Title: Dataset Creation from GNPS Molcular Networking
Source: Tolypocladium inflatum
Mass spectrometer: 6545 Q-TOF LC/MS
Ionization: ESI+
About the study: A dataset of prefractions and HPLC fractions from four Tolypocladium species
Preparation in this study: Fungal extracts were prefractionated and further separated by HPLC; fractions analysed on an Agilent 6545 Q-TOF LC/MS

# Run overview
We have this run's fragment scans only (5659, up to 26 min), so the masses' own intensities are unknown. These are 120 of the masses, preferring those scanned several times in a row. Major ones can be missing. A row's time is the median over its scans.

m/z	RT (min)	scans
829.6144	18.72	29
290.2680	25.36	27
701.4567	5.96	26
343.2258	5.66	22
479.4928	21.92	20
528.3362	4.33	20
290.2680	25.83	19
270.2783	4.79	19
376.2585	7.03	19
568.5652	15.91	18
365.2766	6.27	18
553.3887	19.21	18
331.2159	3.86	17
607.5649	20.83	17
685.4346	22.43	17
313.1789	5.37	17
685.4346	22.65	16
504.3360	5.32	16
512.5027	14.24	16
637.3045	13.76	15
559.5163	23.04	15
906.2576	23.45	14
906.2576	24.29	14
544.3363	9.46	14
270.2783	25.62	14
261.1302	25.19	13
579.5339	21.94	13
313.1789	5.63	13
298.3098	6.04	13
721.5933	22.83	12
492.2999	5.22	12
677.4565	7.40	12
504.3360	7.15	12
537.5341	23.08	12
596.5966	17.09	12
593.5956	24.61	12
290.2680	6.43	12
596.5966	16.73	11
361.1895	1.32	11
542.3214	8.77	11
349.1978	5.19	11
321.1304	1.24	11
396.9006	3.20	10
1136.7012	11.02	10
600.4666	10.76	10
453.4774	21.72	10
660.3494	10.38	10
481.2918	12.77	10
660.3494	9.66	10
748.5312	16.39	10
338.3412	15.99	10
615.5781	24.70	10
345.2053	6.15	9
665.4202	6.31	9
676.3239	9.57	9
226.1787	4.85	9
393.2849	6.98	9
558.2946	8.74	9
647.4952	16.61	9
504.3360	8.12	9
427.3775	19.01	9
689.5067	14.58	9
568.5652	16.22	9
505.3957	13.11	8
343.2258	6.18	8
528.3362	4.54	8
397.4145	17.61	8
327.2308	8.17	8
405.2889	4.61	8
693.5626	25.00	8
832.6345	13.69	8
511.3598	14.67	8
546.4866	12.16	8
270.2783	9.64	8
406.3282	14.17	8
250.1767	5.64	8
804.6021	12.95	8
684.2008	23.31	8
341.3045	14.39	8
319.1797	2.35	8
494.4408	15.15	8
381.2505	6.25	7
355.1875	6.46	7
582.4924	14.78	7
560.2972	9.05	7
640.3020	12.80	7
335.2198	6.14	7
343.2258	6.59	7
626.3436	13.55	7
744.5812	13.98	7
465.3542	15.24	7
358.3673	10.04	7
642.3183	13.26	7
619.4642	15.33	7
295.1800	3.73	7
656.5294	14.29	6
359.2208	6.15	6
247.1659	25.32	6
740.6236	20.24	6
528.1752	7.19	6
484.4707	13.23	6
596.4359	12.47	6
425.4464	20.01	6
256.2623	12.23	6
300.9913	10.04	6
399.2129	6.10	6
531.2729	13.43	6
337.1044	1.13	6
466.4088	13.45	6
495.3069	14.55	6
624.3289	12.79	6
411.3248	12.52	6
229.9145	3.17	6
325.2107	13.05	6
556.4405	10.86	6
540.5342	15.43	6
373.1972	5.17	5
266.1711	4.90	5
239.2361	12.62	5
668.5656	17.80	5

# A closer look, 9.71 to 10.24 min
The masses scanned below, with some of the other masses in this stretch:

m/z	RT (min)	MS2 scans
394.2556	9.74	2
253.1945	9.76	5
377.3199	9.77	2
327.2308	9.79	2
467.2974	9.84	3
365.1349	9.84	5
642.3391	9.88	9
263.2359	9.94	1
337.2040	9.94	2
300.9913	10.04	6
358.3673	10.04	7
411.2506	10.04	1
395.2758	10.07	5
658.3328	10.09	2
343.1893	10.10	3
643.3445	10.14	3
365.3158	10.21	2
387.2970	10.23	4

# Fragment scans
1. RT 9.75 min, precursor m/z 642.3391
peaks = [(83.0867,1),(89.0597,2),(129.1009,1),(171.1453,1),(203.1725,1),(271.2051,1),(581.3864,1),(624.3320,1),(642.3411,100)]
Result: Ion formula probably C37H49NNaO7+. This ion alone may not settle the call.

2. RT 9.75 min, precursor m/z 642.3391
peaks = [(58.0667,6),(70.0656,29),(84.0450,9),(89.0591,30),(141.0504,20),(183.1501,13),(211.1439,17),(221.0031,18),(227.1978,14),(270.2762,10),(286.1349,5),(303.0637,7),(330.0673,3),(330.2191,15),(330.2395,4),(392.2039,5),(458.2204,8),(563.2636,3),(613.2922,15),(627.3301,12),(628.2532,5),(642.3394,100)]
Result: Ion formula probably C37H49NNaO7+. This ion alone may not settle the call.

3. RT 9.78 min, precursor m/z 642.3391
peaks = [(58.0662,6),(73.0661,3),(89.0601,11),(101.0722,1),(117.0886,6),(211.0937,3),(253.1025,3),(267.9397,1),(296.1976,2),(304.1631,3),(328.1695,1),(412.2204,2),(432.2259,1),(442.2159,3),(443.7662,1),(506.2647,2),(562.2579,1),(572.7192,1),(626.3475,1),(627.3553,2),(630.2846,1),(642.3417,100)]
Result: Ion formula probably C37H49NNaO7+. This ion alone may not settle the call.
Peak formulas, by exact mass:
  58.0662: C3H8N+
  211.0937: C9H16NaO4+
  253.1025: C20H13+
  296.1976: C18H27NNaO+
  328.1695: C23H22NO+
  432.2259: C26H33NaO4+•
  442.2159: C29H30O4+•
  506.2647: C29H39NaO6+•
  642.3417: precursor

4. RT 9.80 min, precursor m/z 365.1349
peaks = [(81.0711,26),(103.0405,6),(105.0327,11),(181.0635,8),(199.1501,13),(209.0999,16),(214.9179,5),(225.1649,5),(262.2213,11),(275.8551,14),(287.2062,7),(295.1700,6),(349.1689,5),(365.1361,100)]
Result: Ion formula probably C20H22NaO5+. A better scan would help confirm this.

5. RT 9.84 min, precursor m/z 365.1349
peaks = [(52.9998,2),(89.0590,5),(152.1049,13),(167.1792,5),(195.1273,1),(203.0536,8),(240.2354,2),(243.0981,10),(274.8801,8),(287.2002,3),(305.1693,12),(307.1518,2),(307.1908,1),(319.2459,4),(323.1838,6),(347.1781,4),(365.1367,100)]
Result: Ion formula probably C20H22NaO5+. A better scan would help confirm this.

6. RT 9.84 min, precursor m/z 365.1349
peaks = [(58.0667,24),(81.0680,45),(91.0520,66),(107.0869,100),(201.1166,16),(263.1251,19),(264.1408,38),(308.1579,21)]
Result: Ion formula probably C20H22NaO5+.

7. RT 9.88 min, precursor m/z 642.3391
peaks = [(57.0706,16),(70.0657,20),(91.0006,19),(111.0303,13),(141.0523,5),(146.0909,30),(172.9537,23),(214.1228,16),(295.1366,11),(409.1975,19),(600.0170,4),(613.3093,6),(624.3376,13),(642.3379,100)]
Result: By mass alone: 70.0657 C4H8N+, 57.0706 C4H9+. No formula scored well. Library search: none.

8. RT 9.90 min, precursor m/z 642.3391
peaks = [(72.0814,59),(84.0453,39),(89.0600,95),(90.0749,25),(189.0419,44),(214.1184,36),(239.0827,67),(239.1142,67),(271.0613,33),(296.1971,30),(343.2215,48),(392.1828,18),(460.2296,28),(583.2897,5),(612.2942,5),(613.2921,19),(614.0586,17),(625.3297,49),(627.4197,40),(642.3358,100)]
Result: By mass alone: 89.0600 C4H9O2+, 72.0814 C4H10N+. No formula scored well. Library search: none.

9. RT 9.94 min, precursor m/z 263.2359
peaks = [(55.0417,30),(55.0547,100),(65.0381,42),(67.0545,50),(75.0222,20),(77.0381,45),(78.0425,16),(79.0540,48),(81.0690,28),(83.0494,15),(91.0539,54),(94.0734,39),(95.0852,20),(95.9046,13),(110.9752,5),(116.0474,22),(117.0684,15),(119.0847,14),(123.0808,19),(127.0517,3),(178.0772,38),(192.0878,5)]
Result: The ion is C18H31O+.
Peak formulas, by exact mass:
  55.0547: C4H7+
  65.0381: C5H5+
  67.0545: C5H7+
  77.0381: C6H5+
  79.0540: C6H7+
  81.0690: C6H9+
  83.0494: C5H7O+
  91.0539: C7H7+
  95.0852: C7H11+
  123.0808: C8H11O+

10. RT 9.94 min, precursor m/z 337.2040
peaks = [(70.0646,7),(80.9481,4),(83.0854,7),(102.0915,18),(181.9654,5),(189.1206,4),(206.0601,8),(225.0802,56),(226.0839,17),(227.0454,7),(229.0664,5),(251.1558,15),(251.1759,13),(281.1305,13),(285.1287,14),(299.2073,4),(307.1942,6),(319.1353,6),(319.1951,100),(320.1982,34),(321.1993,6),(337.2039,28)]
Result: Precursor loses H2O to 319.1951. By mass alone: 102.0915 C5H12NO+, 83.0854 C6H11+, 70.0646 C4H8N+. No formula scored well. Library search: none.

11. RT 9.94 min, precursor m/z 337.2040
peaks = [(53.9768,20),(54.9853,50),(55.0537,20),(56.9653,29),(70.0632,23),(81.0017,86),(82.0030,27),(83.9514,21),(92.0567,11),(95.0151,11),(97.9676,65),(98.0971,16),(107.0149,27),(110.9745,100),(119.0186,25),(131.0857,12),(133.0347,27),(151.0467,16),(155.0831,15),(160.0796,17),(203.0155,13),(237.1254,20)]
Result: By mass alone: 131.0857 C10H11+, 98.0971 C6H12N+, 55.0537 C4H7+. No formula scored well. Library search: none.

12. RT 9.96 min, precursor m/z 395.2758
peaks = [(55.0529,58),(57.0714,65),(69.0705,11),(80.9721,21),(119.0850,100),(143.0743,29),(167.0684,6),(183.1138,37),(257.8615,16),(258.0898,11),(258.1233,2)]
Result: By mass alone: 119.0850 C9H11+, 69.0705 C5H9+. No formula scored well. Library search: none.

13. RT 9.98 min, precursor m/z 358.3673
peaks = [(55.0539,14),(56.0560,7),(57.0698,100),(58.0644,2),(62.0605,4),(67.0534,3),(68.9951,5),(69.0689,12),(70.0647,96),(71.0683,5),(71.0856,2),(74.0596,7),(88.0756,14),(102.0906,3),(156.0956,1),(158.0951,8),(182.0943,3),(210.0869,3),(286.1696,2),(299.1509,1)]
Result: The ion is C22H48NO2+. A better scan would help confirm this.
Peak formulas, by exact mass:
  55.0539: C4H7+
  57.0698: C4H9+

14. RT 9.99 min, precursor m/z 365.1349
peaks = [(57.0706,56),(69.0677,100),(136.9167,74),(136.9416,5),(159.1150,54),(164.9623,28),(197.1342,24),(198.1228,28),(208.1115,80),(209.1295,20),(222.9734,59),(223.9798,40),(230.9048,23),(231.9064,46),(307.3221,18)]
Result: Ion formula probably C20H22NaO5+. A better scan would help confirm this. Some main peaks are unassigned, so the spectrum may be mixed.

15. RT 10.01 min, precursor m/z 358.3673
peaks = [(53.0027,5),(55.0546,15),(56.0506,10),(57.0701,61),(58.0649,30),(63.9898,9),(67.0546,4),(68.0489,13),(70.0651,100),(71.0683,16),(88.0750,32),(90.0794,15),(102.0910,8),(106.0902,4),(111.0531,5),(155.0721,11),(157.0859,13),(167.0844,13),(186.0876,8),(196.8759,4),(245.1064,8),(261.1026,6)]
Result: Ion C22H48NO2+, likely [M+H]+ of C22H47NO2; structure open. A better scan would help confirm this.
Peak formulas, by exact mass:
  55.0546: C4H7+
  57.0701: C4H9+
  58.0649: C3H8N+
  67.0546: C5H7+
  68.0489: C4H6N+
  70.0651: C4H8N+
  88.0750: C4H10NO+
  102.0910: C5H12NO+

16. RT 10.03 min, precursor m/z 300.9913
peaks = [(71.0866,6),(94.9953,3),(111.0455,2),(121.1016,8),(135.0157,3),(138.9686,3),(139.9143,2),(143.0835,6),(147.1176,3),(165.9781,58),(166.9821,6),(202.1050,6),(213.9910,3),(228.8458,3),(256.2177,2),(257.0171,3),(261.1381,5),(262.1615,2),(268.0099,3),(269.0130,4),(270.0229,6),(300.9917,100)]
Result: Ion C14H9N2S3+, likely [M+H]+ of C14H8N2S3; structure open.
Peak formulas, by exact mass:
  94.9953: C5H3S+
  165.9781: C7H4NS2+
  300.9917: precursor

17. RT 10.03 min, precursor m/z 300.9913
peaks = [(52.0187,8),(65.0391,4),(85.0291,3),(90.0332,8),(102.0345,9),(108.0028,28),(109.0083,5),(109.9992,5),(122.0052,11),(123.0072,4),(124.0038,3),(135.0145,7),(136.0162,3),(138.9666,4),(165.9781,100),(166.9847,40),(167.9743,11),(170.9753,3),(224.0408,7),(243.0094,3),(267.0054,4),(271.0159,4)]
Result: Ion C14H9N2S3+, likely [M+H]+ of C14H8N2S3; structure open. Class: Benzothiazoles.
Peak formulas, by exact mass:
  52.0187: C3H2N+
  90.0332: C6H4N+
  102.0345: C7H4N+
  108.0028: C6H4S+•
  122.0052: C6H4NS+
  165.9781: C7H4NS2+
Possible structures for C14H8N2S3 [M+H]+ (probability):
  0.33 2-(1,3-benzothiazol-2-ylsulfanyl)-1,3-benzothiazole, c1ccc2sc(Sc3nc4ccccc4s3)nc2c1
  0.06 2-[(2-cyanophenyl)trisulfanyl]benzonitrile, N#Cc1ccccc1SSSc1ccccc1C#N
  0.61 not listed

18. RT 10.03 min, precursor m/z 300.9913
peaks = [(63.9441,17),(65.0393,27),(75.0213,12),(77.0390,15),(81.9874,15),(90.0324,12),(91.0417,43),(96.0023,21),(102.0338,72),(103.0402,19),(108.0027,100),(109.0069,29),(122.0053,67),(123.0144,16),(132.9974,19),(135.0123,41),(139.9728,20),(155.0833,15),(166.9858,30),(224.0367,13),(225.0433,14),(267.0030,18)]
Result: Ion C14H9N2S3+, likely [M+H]+ of C14H8N2S3; structure open.
Peak formulas, by exact mass:
  77.0390: C6H5+
  81.9874: C4H2S+•
  91.0417: C6H5N+•
  96.0023: C5H4S+•
  102.0338: C7H4N+
  108.0027: C6H4S+•
  122.0053: C6H4NS+
  123.0144: C6H5NS+•
  166.9858: C7H5NS2+•

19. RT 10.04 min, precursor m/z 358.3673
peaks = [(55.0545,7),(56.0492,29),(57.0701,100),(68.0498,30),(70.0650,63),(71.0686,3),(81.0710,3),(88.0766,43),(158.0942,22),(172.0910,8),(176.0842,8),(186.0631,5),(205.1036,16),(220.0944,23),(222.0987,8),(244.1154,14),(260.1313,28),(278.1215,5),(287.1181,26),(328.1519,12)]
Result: The ion is C22H48NO2+.
Peak formulas, by exact mass:
  55.0545: C4H7+
  56.0492: C3H6N+
  57.0701: C4H9+
  68.0498: C4H6N+
  70.0650: C4H8N+
  88.0766: C4H10NO+
Possible structures (probability):
  0.14 Stearyldiethanolamine, CCCCCCCCCCCCCCCCCCN(CCO)CCO as [M+H]+
  0.05 Butyl stearate, CCCCCCCCCCCCCCCCCC(=O)OCCCC as [M+NH4]+
  0.81 not listed

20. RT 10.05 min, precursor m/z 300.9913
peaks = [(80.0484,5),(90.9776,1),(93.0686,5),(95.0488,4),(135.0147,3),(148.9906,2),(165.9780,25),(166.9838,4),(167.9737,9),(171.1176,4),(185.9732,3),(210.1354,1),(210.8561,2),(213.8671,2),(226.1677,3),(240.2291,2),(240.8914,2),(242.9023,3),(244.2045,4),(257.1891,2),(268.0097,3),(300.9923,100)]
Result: Ion formula probably C14H9N2S3+.

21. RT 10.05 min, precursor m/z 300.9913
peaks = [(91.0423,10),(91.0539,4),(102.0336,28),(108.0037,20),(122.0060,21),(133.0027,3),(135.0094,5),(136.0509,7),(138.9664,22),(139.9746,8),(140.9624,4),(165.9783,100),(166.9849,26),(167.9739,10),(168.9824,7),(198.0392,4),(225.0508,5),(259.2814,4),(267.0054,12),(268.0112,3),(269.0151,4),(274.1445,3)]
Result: Ion C14H9N2S3+, likely [M+H]+ of C14H8N2S3; structure open. Class: Benzothiazoles.
Peak formulas, by exact mass:
  102.0336: C7H4N+
  108.0037: C6H4S+•
  122.0060: C6H4NS+
  165.9783: C7H4NS2+
Possible structures for C14H8N2S3 [M+H]+ (probability):
  0.33 2-(1,3-benzothiazol-2-ylsulfanyl)-1,3-benzothiazole, c1ccc2sc(Sc3nc4ccccc4s3)nc2c1
  0.06 2-[(2-cyanophenyl)trisulfanyl]benzonitrile, N#Cc1ccccc1SSSc1ccccc1C#N
  0.61 not listed

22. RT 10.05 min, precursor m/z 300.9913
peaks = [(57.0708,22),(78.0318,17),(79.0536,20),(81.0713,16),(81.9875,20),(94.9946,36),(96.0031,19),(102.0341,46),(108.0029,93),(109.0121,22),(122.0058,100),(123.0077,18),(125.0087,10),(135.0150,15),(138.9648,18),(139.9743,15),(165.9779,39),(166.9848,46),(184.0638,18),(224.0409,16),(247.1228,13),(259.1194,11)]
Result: Ion C14H9N2S3+, likely [M+H]+ of C14H8N2S3; structure open. Class: Benzothiazoles.
Peak formulas, by exact mass:
  81.9875: C4H2S+•
  94.9946: C5H3S+
  96.0031: C5H4S+•
  102.0341: C7H4N+
  108.0029: C6H4S+•
  122.0058: C6H4NS+
  139.9743: C6H4S2+•
  165.9779: C7H4NS2+
  224.0409: C13H8N2S+•
Possible structures for C14H8N2S3 [M+H]+ (probability):
  0.38 2-(1,3-benzothiazol-2-ylsulfanyl)-1,3-benzothiazole, c1ccc2sc(Sc3nc4ccccc4s3)nc2c1
  0.11 N#CC(=Cc1cccs1)Sc1nc2ccccc2s1
  0.51 not listed

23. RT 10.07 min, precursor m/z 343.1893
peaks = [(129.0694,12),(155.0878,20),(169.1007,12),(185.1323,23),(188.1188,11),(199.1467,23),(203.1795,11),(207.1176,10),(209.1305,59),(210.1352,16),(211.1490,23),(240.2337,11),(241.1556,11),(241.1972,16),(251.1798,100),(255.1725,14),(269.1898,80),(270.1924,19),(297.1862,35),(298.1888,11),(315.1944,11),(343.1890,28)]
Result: The ion is C21H27O4+.
Peak formulas, by exact mass:
  129.0694: C10H9+
  169.1007: C13H13+
  185.1323: C14H17+
  203.1795: C15H23+
  207.1176: C16H15+
  211.1490: C16H19+
  251.1798: C19H23+ loss of C2H4O4
  269.1898: C19H25O+ loss of C2H2O3
  297.1862: C20H25O2+ loss of CH2O2
  343.1890: precursor

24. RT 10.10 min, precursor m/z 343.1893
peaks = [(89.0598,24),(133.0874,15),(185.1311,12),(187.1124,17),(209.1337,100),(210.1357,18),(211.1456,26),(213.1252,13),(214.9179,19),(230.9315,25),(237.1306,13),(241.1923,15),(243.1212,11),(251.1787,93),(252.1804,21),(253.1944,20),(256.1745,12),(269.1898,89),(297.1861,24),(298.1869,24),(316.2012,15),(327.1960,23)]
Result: The ion is C21H27O4+.
Peak formulas, by exact mass:
  187.1124: C13H15O+
  209.1337: C16H17+
  251.1787: C19H23+ loss of C2H4O4
  253.1944: C19H25+ loss of C2H2O4
  269.1898: C19H25O+ loss of C2H2O3
  297.1861: C20H25O2+ loss of CH2O2

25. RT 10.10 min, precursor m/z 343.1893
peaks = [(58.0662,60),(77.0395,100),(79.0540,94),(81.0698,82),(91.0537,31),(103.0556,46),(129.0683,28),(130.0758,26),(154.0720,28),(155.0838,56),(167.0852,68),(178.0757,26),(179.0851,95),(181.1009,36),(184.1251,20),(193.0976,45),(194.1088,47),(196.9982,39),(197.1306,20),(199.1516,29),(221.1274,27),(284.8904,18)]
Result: The ion is C21H27O4+.
Peak formulas, by exact mass:
  77.0395: C6H5+
  79.0540: C6H7+
  81.0698: C6H9+
  91.0537: C7H7+
  167.0852: C13H11+
  179.0851: C14H11+
  181.1009: C14H13+
  184.1251: C14H16+•
  194.1088: C15H14+•
Possible structures for C21H26O4 [M+H]+ (probability):
  0.18 CCCC(CCC=CC=CC#CC#CC=CCOC(C)=O)OC(C)=O
  0.82 not listed

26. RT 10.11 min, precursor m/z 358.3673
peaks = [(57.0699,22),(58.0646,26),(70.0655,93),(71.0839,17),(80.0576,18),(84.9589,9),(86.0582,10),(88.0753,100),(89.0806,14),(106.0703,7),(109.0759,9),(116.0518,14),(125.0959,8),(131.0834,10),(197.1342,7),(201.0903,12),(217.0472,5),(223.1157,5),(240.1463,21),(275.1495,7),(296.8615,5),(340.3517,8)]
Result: The ion is C22H48NO2+.
Peak formulas, by exact mass:
  57.0699: C4H9+
  58.0646: C3H8N+
  70.0655: C4H8N+
  88.0753: C4H10NO+
  125.0959: C8H13O+

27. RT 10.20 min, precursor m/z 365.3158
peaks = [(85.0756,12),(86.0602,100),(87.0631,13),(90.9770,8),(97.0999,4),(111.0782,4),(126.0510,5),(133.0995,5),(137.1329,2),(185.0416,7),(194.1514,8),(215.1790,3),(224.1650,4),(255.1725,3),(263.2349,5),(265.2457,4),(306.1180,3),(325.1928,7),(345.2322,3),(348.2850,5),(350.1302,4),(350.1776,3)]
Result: The ion is C22H41N2O2+.
Peak formulas, by exact mass:
  85.0756: C4H9N2+
  86.0602: C4H8NO+
  224.1650: C13H22NO2+
Possible structures for C22H40N2O2 [M+H]+ (probability):
  0.16 N-(4-aminobutanoyl)octadeca-9,12-dienamide, CCCCCC=CCC=CCCCCCCCC(=O)NC(=O)CCCN
  0.84 not listed

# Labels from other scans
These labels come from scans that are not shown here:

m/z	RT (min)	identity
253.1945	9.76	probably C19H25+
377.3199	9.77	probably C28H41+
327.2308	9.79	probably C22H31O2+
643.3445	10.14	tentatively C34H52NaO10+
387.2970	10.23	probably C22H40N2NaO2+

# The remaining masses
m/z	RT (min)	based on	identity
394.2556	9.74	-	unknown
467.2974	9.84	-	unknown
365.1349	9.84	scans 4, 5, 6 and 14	tentatively C20H22NaO5+
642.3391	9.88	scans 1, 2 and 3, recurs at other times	tentatively C37H49NNaO7+ (perhaps background, or a peak's tail)
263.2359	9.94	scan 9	C18H31O+
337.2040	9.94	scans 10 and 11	unknown
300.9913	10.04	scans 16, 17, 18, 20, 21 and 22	probably C14H8N2S3 [M+H]+
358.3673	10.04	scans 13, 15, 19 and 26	probably C22H47NO2 [M+H]+
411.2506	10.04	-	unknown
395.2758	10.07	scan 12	unknown
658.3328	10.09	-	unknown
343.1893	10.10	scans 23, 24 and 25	C21H27O4+
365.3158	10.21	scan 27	C22H41N2O2+